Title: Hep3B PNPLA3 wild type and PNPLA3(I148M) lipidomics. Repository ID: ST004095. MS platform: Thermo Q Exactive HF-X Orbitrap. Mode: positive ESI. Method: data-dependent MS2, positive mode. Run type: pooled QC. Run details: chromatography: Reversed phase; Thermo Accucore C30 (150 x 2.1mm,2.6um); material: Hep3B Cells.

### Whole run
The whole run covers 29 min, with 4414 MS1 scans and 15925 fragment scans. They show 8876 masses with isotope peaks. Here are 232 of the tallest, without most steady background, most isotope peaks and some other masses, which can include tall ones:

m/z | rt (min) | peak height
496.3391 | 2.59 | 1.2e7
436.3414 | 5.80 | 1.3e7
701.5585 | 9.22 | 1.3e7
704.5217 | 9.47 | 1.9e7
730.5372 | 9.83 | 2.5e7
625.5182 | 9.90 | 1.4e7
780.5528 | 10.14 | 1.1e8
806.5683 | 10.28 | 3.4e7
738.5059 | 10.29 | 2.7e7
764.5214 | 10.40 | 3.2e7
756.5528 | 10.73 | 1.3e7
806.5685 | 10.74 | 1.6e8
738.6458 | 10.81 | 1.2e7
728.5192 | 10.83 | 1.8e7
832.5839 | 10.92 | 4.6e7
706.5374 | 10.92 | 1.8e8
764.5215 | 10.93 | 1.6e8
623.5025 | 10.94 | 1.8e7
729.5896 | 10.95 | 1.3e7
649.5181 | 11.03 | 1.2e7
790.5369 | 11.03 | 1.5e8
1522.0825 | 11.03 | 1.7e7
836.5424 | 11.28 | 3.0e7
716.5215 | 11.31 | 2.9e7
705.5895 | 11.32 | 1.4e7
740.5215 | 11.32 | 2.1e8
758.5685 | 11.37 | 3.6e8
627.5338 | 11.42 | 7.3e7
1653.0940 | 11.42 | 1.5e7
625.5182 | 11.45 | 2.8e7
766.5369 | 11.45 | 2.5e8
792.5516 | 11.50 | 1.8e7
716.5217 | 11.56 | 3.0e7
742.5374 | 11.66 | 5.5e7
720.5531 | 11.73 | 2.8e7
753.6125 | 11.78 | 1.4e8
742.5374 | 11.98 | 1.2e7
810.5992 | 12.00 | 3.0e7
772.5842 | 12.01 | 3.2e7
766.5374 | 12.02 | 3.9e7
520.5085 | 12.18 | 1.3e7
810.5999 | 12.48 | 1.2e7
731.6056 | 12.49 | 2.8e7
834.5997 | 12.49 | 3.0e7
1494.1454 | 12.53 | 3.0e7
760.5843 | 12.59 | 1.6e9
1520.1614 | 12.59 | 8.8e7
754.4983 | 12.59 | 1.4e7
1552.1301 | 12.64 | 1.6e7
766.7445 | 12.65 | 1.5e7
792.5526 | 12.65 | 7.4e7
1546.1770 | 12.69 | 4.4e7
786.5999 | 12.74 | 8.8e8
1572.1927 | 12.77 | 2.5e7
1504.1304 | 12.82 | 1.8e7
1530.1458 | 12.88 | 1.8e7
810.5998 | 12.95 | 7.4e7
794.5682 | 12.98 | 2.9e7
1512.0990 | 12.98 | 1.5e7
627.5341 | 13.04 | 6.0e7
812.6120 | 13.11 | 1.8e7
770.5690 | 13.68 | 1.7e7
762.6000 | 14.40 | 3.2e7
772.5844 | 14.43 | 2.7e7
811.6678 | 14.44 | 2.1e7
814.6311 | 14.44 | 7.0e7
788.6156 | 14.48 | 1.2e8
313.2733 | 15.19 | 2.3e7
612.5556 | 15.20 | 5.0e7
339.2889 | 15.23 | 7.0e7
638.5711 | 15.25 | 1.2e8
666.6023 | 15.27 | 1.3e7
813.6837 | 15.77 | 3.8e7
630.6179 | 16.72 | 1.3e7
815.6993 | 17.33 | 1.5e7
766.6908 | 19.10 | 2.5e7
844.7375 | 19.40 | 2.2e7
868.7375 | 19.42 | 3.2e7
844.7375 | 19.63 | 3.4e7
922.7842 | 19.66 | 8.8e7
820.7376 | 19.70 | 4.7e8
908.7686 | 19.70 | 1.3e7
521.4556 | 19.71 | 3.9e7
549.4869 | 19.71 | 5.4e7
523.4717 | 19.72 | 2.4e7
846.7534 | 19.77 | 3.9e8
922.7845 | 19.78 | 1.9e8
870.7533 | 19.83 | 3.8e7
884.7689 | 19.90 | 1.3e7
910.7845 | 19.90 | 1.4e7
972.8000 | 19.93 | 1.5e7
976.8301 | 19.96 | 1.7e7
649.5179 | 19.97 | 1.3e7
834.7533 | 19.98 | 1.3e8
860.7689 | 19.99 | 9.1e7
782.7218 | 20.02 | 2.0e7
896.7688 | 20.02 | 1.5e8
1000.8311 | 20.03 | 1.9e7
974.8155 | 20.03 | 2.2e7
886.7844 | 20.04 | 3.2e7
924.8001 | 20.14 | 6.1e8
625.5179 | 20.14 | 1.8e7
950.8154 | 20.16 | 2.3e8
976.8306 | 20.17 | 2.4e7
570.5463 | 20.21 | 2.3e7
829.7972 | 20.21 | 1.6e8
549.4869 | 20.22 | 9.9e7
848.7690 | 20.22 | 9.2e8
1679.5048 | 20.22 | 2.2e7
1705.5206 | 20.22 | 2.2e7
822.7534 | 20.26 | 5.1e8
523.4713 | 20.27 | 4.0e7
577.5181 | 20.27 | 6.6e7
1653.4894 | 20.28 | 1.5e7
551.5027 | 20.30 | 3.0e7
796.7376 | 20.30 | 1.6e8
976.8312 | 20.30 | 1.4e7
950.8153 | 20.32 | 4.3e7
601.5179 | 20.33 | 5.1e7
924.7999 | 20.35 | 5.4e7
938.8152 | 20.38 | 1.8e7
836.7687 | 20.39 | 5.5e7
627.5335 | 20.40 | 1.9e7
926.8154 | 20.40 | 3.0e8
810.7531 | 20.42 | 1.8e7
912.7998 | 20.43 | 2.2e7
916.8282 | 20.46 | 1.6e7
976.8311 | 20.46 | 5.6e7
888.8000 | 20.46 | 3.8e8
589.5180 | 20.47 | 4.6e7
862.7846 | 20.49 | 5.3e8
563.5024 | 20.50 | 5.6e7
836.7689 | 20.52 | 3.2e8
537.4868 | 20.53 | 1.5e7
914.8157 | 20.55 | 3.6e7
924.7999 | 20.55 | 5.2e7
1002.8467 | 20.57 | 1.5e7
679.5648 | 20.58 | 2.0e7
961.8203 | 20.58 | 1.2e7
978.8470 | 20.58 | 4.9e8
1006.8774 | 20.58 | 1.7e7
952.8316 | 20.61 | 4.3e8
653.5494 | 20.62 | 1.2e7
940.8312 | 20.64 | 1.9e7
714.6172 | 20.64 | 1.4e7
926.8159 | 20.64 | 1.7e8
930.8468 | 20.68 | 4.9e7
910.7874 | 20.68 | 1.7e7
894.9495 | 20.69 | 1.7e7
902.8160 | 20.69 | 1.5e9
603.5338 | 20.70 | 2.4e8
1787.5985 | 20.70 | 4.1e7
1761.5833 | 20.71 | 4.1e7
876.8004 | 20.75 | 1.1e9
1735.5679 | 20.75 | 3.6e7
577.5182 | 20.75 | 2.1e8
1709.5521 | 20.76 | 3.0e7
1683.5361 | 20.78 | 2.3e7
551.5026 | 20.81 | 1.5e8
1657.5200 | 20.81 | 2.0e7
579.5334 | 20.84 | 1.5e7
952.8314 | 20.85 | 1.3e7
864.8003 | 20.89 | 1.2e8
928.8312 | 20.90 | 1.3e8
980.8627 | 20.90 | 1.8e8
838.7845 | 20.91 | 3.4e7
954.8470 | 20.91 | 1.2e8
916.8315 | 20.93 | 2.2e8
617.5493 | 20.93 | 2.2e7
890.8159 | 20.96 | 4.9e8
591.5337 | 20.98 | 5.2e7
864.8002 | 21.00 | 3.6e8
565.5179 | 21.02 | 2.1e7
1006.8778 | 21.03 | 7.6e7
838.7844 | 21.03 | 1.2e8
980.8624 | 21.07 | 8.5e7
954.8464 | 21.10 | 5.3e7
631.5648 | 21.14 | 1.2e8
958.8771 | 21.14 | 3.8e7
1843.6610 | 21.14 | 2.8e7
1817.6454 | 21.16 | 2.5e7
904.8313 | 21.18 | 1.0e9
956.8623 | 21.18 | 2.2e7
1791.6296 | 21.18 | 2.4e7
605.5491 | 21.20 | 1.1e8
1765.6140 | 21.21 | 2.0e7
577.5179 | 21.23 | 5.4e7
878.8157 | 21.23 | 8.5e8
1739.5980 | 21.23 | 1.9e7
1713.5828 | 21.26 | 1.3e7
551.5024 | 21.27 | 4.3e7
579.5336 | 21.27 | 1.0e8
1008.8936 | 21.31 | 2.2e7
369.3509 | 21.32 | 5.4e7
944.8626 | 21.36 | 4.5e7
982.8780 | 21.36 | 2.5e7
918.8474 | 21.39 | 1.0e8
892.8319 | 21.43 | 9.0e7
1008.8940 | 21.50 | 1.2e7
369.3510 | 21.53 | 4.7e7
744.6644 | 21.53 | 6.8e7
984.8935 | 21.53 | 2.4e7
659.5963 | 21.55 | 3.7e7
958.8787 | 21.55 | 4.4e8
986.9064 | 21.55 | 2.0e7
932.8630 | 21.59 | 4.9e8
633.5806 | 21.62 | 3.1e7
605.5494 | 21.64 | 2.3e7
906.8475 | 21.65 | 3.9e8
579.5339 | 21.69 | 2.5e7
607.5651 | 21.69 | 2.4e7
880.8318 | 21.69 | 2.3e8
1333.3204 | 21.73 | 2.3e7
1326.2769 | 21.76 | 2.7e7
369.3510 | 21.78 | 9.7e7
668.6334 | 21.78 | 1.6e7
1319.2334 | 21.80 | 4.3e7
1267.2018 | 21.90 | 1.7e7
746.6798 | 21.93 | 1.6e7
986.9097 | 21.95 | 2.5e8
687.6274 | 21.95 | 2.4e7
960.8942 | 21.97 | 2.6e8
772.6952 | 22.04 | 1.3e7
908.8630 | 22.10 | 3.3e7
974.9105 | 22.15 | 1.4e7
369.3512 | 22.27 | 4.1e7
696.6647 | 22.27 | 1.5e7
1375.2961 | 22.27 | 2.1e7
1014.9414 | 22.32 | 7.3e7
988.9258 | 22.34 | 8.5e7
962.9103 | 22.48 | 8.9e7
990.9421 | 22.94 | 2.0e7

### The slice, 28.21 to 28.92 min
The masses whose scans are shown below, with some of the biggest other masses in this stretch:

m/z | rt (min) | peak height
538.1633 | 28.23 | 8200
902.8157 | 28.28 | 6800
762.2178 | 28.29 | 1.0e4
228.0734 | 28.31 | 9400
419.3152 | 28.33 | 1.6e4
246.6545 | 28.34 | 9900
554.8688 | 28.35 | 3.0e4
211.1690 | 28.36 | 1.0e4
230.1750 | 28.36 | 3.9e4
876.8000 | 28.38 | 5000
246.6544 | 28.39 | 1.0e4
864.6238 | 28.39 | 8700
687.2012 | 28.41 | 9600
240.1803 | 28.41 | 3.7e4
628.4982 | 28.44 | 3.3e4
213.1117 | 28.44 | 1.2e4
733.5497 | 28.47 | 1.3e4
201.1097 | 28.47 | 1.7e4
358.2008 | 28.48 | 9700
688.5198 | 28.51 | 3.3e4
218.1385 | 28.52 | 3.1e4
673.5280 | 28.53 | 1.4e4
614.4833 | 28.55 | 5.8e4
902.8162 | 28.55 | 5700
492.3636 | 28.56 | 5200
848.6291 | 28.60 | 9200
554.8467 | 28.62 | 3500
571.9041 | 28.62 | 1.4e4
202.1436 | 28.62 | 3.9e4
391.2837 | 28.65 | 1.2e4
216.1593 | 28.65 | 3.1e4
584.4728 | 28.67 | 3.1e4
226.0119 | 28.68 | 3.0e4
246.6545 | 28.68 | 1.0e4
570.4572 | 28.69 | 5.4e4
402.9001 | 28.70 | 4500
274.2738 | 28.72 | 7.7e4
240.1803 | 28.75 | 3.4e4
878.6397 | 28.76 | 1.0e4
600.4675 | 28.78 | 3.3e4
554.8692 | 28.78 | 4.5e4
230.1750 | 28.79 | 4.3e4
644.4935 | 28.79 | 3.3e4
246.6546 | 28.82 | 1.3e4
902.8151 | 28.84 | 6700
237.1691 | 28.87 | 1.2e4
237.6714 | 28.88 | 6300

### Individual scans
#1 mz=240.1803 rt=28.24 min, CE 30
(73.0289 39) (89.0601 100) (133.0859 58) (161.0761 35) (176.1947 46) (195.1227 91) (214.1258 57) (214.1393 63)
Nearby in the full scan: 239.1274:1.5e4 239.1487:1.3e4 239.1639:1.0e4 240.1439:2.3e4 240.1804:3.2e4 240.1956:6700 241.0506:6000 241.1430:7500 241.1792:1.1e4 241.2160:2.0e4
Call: Best ion formula, uncertain: C10H26NO5+. The call may need more than this one scan. Some main peaks are unassigned, so the spectrum may be mixed. The spectrum may be mixed.

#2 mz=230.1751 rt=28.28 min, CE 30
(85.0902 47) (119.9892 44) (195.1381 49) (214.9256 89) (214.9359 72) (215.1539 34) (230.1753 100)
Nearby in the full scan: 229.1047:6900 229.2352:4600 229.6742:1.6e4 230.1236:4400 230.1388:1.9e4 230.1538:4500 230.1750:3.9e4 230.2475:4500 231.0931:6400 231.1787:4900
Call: Best ion formula, uncertain: C12H24NO3+. A better scan would help confirm this.

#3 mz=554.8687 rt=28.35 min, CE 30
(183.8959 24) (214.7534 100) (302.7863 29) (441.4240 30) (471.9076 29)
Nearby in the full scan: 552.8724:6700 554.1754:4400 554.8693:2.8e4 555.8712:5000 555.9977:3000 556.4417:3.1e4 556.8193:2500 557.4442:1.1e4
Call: Reads as inorganic or metal-containing ion. Estimated probability 0.65.

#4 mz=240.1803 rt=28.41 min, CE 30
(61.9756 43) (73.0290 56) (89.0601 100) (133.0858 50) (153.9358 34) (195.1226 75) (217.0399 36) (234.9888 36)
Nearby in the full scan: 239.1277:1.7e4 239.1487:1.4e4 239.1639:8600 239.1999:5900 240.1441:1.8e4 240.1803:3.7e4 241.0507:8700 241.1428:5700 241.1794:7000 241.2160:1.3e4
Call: Best ion formula, uncertain: C10H26NO5+. The call may need more than this one scan. Estimated probability 0.82. The spectrum may be mixed.
Assigned peaks:
  195.1226 = C8H19O5+ (C2H7N lost)
  89.0601 = C4H9O2+
  73.0290 = C3H5O2+
Candidates for C10H22O5 [M+NH4]+, with the chance of each:
  3,6,9,12-Tetraoxatetradecan-1-ol, CCOCCOCCOCCOCCO: 0.36
  not listed: 0.64

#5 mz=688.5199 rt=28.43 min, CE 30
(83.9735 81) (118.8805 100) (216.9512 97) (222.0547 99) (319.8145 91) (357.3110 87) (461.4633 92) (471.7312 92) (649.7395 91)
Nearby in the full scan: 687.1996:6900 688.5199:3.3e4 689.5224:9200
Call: Reads as inorganic or metal-containing ion. Estimated probability 0.65.

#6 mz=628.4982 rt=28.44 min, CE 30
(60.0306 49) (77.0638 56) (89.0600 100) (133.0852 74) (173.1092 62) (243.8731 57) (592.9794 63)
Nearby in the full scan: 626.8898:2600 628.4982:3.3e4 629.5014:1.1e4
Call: Best ion formula, uncertain: C32H70NO10+. Some main peaks are unassigned, so the spectrum may be mixed.

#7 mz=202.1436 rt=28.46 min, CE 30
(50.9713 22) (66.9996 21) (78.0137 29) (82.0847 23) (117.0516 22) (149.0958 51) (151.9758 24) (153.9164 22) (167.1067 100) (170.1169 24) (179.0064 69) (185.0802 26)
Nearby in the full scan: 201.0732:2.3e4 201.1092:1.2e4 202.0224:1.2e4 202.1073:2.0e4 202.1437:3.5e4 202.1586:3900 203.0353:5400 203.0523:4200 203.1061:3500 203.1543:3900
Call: Best ion formula, uncertain: C10H20NO3+. The call may need more than this one scan. The spectrum may be mixed.

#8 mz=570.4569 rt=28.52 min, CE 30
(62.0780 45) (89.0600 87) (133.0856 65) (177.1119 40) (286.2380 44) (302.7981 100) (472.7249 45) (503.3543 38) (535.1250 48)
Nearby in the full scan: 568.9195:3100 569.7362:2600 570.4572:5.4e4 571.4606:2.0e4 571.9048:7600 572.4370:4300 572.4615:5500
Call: Best ion formula, uncertain: C29H64NO9+. The call may need more than this one scan. Some main peaks are unassigned, so the spectrum may be mixed.

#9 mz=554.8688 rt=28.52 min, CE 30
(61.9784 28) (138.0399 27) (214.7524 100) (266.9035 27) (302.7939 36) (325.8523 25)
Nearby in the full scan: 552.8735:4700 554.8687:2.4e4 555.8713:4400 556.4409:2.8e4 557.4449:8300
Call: Reads as inorganic or metal-containing ion. Estimated probability 0.65.

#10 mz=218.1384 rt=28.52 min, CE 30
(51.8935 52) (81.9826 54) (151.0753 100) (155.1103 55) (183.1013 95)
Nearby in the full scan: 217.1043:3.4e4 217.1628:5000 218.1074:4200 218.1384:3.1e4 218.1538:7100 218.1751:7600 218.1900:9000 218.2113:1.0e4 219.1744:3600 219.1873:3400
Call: Composition C10H20NO4+; not identified further. Estimated probability 0.93.
Assigned peaks:
  183.1013 = C10H15O3+ (H2O + NH3 lost)
  151.0753 = C9H11O2+

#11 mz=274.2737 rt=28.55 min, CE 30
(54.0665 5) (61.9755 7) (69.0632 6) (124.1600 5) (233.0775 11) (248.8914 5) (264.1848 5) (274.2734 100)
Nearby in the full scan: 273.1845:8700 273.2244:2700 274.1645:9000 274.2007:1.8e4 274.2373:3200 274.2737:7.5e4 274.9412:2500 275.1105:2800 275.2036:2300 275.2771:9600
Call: Best ion formula, uncertain: C16H36NO2+.

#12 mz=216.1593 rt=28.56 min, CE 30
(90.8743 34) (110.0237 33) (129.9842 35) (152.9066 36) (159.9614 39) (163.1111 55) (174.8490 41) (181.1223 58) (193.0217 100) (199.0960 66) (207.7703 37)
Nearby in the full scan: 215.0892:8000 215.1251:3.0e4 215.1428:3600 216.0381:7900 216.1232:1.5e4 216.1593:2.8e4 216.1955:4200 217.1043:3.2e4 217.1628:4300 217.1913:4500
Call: Best ion formula, uncertain: C11H22NO3+. The call may need more than this one scan. Some main peaks are unassigned, so the spectrum may be mixed. The spectrum may be mixed.

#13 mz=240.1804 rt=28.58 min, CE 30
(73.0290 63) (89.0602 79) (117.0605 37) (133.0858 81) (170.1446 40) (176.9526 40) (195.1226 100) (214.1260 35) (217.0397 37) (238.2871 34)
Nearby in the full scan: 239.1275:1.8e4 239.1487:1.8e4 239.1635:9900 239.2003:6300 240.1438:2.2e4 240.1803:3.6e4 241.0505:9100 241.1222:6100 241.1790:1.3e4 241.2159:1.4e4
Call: Best ion formula, uncertain: C10H26NO5+. The call may need more than this one scan. Some main peaks are unassigned, so the spectrum may be mixed. The spectrum may be mixed.

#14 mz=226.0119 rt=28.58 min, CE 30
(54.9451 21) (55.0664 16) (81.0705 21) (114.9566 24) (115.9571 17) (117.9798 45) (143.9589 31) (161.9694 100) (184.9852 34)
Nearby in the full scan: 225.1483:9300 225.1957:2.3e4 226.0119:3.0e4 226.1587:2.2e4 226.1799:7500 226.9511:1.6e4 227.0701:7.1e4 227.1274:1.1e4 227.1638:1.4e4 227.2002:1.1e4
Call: Reads as inorganic or metal-containing ion. Estimated probability 0.80. The spectrum may be mixed.

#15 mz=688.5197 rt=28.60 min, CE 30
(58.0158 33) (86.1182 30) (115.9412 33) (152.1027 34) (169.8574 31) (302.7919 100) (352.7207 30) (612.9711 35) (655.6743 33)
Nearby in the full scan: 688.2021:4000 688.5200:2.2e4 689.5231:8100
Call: Reads as inorganic or metal-containing ion. Estimated probability 0.65.

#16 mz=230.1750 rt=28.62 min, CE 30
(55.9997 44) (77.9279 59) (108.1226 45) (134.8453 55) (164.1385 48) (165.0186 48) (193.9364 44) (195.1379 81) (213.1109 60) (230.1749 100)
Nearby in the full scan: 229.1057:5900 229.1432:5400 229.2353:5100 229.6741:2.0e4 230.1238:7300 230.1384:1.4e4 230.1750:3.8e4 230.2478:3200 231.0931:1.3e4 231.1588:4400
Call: Best ion formula, uncertain: C12H24NO3+. Some main peaks are unassigned, so the spectrum may be mixed.

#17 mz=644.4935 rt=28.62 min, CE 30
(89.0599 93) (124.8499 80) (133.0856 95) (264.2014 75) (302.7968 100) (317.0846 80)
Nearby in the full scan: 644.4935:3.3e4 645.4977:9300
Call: Likely formula C32H66O11 ([M+NH4]+, ion C32H70NO11+).

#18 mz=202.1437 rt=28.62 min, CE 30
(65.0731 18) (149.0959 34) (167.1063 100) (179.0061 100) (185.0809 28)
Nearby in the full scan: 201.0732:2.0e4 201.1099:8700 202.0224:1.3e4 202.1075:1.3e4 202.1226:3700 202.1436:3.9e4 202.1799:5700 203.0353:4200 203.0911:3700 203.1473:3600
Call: Best ion formula, uncertain: C10H20NO3+. The call may need more than this one scan.

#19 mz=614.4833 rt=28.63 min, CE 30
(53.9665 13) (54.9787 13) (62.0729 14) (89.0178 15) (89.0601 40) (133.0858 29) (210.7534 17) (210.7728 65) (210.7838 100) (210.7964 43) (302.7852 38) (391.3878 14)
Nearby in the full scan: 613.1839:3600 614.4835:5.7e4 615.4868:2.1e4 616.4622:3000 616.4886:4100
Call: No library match. No formula scored well.

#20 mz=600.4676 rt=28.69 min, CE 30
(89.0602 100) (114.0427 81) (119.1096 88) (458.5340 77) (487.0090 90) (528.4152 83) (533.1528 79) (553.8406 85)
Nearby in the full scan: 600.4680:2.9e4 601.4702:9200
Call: [M+NH4]+ of C30H62O10; a weak lead is Polidocanol, CCCCCCCCCCCCOCCOCCOCCOCCOCCOCCOCCOCCOCCO or something close to it. Some main peaks are unassigned, so the spectrum may be mixed.

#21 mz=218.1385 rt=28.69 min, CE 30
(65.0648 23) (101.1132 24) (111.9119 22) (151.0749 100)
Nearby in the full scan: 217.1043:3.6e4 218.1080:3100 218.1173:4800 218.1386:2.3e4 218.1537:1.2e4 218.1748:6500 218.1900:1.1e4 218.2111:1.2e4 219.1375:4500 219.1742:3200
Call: Best ion formula, uncertain: C10H20NO4+. Estimated probability 0.85. The spectrum may be mixed.
Assigned peaks:
  151.0749 = C9H11O2+

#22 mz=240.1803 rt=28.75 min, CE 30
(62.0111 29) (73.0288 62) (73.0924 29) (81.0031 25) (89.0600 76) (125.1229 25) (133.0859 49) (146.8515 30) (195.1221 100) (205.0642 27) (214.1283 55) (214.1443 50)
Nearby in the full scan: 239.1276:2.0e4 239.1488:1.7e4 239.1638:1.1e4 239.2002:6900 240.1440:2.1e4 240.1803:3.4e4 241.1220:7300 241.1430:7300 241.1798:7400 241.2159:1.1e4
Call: Best ion formula, uncertain: C10H26NO5+. The call may need more than this one scan. Some main peaks are unassigned, so the spectrum may be mixed.

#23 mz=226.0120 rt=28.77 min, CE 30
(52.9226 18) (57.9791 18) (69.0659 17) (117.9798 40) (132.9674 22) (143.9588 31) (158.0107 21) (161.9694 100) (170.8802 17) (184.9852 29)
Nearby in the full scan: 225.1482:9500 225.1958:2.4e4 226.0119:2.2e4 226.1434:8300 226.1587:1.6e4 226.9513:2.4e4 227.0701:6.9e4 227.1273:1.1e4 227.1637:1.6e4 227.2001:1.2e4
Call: Reads as inorganic or metal-containing ion. Estimated probability 0.80. The spectrum may be mixed.

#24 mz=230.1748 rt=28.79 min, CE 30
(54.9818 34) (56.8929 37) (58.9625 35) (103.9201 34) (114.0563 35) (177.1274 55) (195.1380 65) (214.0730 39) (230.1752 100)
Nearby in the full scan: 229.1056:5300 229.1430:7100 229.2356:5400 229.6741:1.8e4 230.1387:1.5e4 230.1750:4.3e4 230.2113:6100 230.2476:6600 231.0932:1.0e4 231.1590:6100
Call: Best ion formula, uncertain: C12H24NO3+.

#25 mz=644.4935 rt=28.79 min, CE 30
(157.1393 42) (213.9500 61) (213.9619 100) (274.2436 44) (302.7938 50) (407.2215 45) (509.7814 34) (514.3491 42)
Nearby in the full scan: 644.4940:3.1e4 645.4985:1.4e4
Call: Best ion formula, uncertain: C32H70NO11+. A better scan would help confirm this. Some main peaks are unassigned, so the spectrum may be mixed.

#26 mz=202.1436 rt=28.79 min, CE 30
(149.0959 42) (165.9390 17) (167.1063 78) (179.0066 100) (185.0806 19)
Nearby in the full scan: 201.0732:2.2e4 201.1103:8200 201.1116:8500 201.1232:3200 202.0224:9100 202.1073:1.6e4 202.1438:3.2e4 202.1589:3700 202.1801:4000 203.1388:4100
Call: Best ion formula, uncertain: C10H20NO3+. The call may need more than this one scan. The spectrum may be mixed.

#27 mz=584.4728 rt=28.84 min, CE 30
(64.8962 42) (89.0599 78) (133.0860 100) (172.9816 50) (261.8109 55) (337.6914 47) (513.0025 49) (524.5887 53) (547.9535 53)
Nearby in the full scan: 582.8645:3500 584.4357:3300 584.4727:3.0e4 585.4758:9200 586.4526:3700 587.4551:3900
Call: Best ion formula, uncertain: C30H66NO9+. Some main peaks are unassigned, so the spectrum may be mixed.

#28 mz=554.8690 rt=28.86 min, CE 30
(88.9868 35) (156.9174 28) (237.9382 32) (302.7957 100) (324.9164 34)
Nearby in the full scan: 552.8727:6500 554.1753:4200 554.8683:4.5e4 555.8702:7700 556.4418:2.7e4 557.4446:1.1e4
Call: Reads as inorganic or metal-containing ion. Estimated probability 0.65.

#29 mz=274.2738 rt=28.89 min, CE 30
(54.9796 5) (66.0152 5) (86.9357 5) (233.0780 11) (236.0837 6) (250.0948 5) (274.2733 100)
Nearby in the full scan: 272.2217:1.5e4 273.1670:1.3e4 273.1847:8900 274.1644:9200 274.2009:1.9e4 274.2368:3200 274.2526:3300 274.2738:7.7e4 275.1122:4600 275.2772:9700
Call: Best ion formula, uncertain: C16H36NO2+.

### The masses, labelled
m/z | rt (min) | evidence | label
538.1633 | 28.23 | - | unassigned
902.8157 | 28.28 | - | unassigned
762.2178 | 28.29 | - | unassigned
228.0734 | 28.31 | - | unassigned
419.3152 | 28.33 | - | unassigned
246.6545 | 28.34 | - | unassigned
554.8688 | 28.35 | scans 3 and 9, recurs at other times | probably an inorganic or metal-containing ion (perhaps background, or a peak's tail)
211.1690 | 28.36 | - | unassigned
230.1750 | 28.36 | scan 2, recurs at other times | tentatively C12H24NO3+ (perhaps background, or a peak's tail)
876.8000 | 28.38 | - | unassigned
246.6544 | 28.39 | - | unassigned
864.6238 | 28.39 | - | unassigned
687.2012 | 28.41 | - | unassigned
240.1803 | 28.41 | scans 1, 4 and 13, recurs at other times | tentatively C10H26NO5+ (the spectrum may be mixed) (perhaps background, or a peak's tail)
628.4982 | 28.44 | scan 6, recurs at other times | tentatively C32H70NO10+ (the spectrum may be mixed) (perhaps background, or a peak's tail)
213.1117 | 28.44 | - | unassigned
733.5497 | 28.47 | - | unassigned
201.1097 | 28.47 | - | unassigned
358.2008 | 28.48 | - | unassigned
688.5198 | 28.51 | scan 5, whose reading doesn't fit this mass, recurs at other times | unassigned (perhaps background, or a peak's tail)
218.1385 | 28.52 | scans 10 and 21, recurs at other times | C10H20NO4+ (perhaps background, or a peak's tail)
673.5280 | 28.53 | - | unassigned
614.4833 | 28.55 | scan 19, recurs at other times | unassigned (perhaps background, or a peak's tail)
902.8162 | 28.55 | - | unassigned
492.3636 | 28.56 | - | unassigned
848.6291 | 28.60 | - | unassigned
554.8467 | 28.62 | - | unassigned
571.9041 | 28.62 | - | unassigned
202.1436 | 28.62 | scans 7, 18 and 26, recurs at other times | tentatively C10H20NO3+ (the spectrum may be mixed) (perhaps background, or a peak's tail)
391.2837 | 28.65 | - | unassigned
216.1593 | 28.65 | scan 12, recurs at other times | tentatively C11H22NO3+ (the spectrum may be mixed) (perhaps background, or a peak's tail)
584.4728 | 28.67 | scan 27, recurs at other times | tentatively C30H66NO9+ (the spectrum may be mixed) (perhaps background, or a peak's tail)
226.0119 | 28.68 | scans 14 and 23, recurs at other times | probably an inorganic or metal-containing ion (perhaps background, or a peak's tail)
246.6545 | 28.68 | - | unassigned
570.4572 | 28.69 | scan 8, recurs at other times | tentatively C29H64NO9+ (the spectrum may be mixed) (perhaps background, or a peak's tail)
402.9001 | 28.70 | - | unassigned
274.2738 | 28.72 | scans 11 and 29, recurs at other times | tentatively C16H36NO2+ (perhaps background, or a peak's tail)
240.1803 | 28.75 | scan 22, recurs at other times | tentatively C10H26NO5+ (the spectrum may be mixed) (perhaps background, or a peak's tail)
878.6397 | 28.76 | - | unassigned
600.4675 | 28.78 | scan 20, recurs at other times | tentatively Polidocanol or an isomer, C30H62O10 [M+NH4]+ (the spectrum may be mixed), usually a lab contaminant (perhaps background, or a peak's tail)
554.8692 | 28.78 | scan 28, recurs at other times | probably an inorganic or metal-containing ion (perhaps background, or a peak's tail)
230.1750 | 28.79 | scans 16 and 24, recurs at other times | tentatively C12H24NO3+ (the spectrum may be mixed) (perhaps background, or a peak's tail)
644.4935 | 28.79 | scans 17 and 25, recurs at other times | probably C32H66O11 [M+NH4]+ (perhaps background, or a peak's tail)
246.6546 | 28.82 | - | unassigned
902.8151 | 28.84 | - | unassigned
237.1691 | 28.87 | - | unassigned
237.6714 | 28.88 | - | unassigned